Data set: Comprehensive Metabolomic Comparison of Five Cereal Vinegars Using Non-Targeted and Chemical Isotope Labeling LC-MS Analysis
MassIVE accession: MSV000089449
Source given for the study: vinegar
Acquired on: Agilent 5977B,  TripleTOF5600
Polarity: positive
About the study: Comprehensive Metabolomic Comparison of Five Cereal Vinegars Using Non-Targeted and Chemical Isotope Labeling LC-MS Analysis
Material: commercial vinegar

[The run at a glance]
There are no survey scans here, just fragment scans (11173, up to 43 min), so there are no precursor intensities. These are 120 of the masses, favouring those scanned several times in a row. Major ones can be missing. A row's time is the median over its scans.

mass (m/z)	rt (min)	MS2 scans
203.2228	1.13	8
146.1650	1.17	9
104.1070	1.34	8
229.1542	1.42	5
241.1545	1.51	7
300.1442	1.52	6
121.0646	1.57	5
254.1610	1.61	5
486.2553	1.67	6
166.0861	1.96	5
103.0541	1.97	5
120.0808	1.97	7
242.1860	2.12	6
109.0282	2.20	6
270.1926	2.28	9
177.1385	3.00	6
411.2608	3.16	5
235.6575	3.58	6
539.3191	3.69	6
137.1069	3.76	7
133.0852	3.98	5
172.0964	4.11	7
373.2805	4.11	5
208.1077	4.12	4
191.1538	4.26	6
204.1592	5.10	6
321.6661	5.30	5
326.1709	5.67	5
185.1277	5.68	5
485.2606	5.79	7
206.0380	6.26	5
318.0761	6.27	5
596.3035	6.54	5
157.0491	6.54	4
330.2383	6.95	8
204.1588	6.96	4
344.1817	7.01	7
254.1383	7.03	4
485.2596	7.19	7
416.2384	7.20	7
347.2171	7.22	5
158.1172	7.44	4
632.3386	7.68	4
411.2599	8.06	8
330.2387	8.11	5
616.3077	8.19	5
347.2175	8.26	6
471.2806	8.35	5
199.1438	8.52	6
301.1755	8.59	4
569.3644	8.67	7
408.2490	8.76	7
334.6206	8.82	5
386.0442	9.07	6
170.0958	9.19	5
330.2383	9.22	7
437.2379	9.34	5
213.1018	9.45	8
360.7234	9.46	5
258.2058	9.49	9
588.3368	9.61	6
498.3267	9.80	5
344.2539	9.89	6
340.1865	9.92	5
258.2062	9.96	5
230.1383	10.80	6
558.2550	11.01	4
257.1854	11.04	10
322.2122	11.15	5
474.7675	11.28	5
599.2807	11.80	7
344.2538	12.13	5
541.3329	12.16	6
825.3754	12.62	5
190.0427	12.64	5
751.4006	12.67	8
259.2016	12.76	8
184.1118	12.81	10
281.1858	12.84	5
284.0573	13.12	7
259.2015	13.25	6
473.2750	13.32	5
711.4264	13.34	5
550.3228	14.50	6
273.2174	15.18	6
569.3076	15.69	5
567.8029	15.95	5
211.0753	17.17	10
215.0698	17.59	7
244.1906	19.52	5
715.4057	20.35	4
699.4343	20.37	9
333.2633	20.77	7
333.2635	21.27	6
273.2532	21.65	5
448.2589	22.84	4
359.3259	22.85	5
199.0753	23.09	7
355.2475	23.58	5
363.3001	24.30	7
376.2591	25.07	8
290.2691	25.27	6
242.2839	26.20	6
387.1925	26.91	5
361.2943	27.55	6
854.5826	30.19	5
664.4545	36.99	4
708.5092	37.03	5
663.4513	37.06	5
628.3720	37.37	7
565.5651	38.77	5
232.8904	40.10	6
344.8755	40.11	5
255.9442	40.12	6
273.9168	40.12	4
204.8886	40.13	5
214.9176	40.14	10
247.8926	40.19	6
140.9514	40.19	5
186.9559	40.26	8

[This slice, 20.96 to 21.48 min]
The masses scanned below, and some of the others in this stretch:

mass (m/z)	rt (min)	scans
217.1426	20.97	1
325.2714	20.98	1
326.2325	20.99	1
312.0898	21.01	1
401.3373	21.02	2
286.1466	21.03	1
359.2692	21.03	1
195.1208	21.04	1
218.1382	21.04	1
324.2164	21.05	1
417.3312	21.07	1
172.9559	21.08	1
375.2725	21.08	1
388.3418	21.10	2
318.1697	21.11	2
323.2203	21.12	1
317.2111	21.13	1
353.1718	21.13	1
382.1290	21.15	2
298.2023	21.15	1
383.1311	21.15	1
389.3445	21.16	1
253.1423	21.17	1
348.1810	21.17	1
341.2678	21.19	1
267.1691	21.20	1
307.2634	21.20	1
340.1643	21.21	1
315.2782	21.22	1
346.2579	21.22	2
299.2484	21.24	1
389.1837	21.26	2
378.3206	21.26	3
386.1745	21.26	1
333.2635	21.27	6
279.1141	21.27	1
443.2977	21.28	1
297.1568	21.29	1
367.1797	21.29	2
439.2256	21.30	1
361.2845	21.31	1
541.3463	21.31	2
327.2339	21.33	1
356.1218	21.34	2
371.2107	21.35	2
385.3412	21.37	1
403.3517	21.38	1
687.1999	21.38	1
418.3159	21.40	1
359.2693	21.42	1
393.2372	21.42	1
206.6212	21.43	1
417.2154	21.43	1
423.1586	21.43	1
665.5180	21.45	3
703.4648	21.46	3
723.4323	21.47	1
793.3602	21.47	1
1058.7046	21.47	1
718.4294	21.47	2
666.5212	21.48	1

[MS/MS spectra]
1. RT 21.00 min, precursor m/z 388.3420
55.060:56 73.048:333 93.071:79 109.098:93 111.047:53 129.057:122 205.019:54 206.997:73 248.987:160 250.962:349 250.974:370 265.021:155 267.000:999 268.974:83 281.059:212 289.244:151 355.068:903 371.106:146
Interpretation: Likely siloxane background ion. Confidence 0.95.

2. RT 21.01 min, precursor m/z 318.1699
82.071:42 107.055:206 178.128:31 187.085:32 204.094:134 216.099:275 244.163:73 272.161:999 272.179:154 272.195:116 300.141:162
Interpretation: Tentative composition C18H24NO4+.

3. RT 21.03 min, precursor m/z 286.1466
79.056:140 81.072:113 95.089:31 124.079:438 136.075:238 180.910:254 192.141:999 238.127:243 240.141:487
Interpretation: C14H24NO3S+; most likely C14H23NO3S as [M+H]+. No structure assigned.

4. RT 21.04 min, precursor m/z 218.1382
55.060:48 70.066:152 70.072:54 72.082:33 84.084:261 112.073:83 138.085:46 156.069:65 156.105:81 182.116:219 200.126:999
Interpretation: Tentative composition C10H20NO4+. This spectrum alone may not be enough to confirm it.

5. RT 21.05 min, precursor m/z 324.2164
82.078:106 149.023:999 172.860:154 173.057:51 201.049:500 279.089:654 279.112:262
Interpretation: C18H30NO4+; most likely C18H26O4 as [M+NH4]+. No structure assigned. Some main peaks are unassigned, so the spectrum may be mixed.

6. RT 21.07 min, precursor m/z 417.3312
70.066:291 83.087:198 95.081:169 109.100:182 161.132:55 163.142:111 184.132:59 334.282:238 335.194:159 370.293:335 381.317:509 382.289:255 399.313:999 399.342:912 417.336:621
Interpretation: Small ions: 83.087 C6H11+, 70.066 C4H8N+. Commonly read as 70.066 (proline immonium), though other structures fit.

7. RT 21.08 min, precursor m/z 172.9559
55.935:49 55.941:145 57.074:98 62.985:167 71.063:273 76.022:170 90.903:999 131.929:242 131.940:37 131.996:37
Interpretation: Likely inorganic or metal-containing ion. Confidence 0.80.

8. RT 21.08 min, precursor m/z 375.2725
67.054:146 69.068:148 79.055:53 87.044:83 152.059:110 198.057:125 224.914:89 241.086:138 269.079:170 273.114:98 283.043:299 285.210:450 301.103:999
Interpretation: Small ions: 87.044 C4H7O2+, 79.055 C6H7+, 67.054 C5H7+.

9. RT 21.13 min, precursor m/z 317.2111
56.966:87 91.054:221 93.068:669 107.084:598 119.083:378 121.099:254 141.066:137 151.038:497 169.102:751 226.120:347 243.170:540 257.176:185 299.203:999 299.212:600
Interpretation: Precursor loses H2O to 299.203. Small ions: 169.102 C13H13+, 91.054 C7H7+. Commonly read as 91.054 (benzyl or tropylium), though other structures fit.

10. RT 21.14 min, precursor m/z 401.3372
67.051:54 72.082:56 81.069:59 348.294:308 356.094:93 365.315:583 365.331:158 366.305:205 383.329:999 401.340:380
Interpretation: C22H45N2O4+; most likely C22H44N2O4 as [M+H]+. No structure assigned. Confidence 0.96.
Annotated peaks:
  72.082 C4H10N+
  81.069 C6H9+
  365.315 C22H41N2O2+ (loss of 2 H2O)
  383.329 C22H43N2O3+ (loss of H2O)
  401.340 C22H45N2O4+ precursor

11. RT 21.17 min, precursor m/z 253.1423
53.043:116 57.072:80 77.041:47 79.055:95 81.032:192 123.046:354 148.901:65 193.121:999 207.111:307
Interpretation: Precursor loses C2H4O2 to 193.121. Small ions: 79.055 C6H7+.

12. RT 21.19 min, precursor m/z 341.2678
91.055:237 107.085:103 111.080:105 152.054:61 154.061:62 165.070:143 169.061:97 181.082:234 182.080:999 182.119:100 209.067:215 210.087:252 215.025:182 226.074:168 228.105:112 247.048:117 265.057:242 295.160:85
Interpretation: Small ions: 107.085 C8H11+, 91.055 C7H7+. Commonly read as 91.055 (benzyl or tropylium), though other structures fit.

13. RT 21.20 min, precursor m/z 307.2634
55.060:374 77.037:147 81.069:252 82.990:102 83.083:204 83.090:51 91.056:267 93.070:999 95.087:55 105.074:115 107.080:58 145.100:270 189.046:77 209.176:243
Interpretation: C20H35O2+; most likely C20H34O2 as [M+H]+. No structure assigned.

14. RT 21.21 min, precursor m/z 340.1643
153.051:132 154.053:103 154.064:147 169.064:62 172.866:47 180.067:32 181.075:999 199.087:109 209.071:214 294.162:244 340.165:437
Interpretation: C19H22N3O3+; most likely C19H21N3O3 as [M+H]+. No structure assigned. Confidence 0.97.
Annotated peaks:
  154.053 C10H6N2+•
  154.064 C11H8N+
  169.064 C12H9O+
  181.075 C12H9N2+
  199.087 C12H11N2O+
  209.071 C13H9N2O+
  294.162 C18H20N3O+ (loss of CH2O2)
  340.165 C19H22N3O3+ precursor

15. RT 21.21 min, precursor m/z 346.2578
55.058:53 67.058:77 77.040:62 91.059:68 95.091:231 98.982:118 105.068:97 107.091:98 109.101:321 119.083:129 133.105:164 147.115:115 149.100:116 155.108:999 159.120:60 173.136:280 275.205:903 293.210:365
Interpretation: Composition C18H36NO5+; not identified further. Some main peaks are unassigned, so the spectrum may be mixed.

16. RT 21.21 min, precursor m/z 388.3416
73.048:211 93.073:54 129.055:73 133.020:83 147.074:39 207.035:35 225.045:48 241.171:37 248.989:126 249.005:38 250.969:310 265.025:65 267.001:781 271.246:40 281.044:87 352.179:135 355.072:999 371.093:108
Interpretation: Likely siloxane background ion. Confidence 0.95.

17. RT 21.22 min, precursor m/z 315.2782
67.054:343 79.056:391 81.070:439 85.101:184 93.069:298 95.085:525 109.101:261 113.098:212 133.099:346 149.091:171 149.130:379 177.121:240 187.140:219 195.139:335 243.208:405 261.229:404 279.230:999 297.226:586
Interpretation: Small ions: 109.101 C8H13+, 95.085 C7H11+, 85.101 C6H13+, 81.070 C6H9+, 67.054 C5H7+.

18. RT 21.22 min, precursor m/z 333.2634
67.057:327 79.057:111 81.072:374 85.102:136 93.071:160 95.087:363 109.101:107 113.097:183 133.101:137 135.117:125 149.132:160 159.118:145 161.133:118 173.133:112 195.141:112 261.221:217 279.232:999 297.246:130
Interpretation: Precursor loses 3 H2O to 279.232. Small ions: 173.133 C13H17+, 161.133 C12H17+, 159.118 C12H15+, 135.117 C10H15+, 133.101 C10H13+, 113.097 C7H13O+, 109.101 C8H13+, 95.087 C7H11+, 93.071 C7H9+, 85.102 C6H13+.

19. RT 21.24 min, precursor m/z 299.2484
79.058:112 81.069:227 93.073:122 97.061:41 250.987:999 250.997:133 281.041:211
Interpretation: Tentative composition C18H33O3+. What was isolated is the M+2 isotope of that ion.

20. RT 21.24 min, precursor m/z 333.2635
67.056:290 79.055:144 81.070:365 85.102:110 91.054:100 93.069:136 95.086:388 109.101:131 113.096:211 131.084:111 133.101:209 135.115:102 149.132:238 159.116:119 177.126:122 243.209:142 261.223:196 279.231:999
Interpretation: Candidate ion formulas, none certain: C18H37O5+ 0.50. Precursor loses 3 H2O to 279.231. Small ions: 109.101 C8H13+, 95.086 C7H11+, 91.054 C7H7+, 85.102 C6H13+, 81.070 C6H9+, 79.055 C6H7+.

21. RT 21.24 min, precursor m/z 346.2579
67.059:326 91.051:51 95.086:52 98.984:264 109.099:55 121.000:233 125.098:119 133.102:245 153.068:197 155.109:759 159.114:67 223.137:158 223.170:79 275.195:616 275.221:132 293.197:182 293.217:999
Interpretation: Tentative composition C18H36NO5+. Some main peaks are unassigned, so the spectrum may be mixed.

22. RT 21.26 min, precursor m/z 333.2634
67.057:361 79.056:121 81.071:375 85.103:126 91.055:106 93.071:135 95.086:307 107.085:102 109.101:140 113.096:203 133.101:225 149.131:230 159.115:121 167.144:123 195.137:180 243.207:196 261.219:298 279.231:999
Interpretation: Small ions: 109.101 C8H13+, 95.086 C7H11+, 93.071 C7H9+, 91.055 C7H7+, 79.056 C6H7+.

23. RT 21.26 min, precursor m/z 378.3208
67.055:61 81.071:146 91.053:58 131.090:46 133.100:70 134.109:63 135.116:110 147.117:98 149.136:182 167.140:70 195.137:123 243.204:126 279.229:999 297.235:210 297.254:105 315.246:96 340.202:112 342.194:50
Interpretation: Small ions: 147.117 C11H15+, 81.071 C6H9+, 67.055 C5H7+.

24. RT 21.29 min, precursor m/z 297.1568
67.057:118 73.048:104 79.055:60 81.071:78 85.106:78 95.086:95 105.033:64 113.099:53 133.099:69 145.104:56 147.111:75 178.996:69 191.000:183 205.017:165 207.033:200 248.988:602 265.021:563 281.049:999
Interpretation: Likely siloxane background ion. Confidence 0.95.

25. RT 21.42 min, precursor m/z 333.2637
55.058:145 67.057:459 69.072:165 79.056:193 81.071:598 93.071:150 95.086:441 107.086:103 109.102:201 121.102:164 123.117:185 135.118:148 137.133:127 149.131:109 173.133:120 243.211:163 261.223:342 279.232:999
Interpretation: Tentative composition C18H37O5+. Another ion of the same compound would help confirm this. Confidence 0.73.
Annotated peaks:
  93.071 C7H9+
  95.086 C7H11+
  107.086 C8H11+
  109.102 C8H13+
  121.102 C9H13+
  123.117 C9H15+
  135.118 C10H15+
  137.133 C10H17+
  173.133 C13H17+
  243.211 C18H27+
  261.223 C18H29O+
  279.232 C18H31O2+ (loss of 3 H2O)

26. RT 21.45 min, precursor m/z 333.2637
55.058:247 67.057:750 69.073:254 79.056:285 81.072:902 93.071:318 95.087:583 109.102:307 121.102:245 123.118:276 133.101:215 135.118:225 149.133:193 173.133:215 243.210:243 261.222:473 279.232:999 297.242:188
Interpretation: Tentative composition C18H37O5+. Another ion of the same compound would help confirm this. Confidence 0.76.
Annotated peaks:
  93.071 C7H9+
  109.102 C8H13+
  121.102 C9H13+
  123.118 C9H15+
  133.101 C10H13+
  135.118 C10H15+
  149.133 C11H17+
  173.133 C13H17+
  243.210 C18H27+
  261.222 C18H29O+
  279.232 C18H31O2+ (loss of 3 H2O)
  297.242 C18H33O3+ (loss of 2 H2O)

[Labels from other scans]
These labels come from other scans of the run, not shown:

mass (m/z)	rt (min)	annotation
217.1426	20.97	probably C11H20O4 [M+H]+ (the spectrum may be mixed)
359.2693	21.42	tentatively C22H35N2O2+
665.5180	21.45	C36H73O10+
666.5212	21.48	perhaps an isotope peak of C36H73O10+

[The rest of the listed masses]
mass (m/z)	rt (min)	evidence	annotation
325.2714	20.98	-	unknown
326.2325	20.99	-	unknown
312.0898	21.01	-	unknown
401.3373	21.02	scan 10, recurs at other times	probably C22H44N2O4 [M+H]+ (perhaps background, or a peak's tail)
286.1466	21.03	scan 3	probably C14H23NO3S [M+H]+
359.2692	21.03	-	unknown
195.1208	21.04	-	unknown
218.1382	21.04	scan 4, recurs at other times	tentatively C10H20NO4+ (perhaps background, or a peak's tail)
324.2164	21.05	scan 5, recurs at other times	probably C18H26O4 [M+NH4]+ (the spectrum may be mixed) (perhaps background, or a peak's tail)
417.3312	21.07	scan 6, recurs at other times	unknown (perhaps background, or a peak's tail)
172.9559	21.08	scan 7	probably an inorganic or metal-containing ion
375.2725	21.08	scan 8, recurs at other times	unknown (perhaps background, or a peak's tail)
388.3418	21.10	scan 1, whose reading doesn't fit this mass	unknown
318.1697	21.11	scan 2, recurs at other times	tentatively C18H24NO4+ (perhaps background, or a peak's tail)
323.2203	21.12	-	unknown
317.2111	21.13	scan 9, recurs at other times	unknown (perhaps background, or a peak's tail)
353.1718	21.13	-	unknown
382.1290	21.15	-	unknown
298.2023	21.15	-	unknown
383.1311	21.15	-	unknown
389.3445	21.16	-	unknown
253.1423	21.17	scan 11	unknown
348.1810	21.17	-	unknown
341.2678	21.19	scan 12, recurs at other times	unknown (perhaps background, or a peak's tail)
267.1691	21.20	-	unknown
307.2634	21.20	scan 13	probably C20H34O2 [M+H]+
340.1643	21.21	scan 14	probably C19H21N3O3 [M+H]+
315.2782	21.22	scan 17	unknown
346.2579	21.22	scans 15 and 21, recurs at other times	probably C18H36NO5+ (the spectrum may be mixed) (perhaps background, or a peak's tail)
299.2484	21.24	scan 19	perhaps an isotope peak of C18H33O3+
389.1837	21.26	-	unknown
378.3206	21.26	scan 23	unknown
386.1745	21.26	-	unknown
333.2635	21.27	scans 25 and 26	tentatively C18H37O5+
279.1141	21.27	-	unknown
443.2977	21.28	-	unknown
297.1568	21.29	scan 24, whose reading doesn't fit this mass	unknown
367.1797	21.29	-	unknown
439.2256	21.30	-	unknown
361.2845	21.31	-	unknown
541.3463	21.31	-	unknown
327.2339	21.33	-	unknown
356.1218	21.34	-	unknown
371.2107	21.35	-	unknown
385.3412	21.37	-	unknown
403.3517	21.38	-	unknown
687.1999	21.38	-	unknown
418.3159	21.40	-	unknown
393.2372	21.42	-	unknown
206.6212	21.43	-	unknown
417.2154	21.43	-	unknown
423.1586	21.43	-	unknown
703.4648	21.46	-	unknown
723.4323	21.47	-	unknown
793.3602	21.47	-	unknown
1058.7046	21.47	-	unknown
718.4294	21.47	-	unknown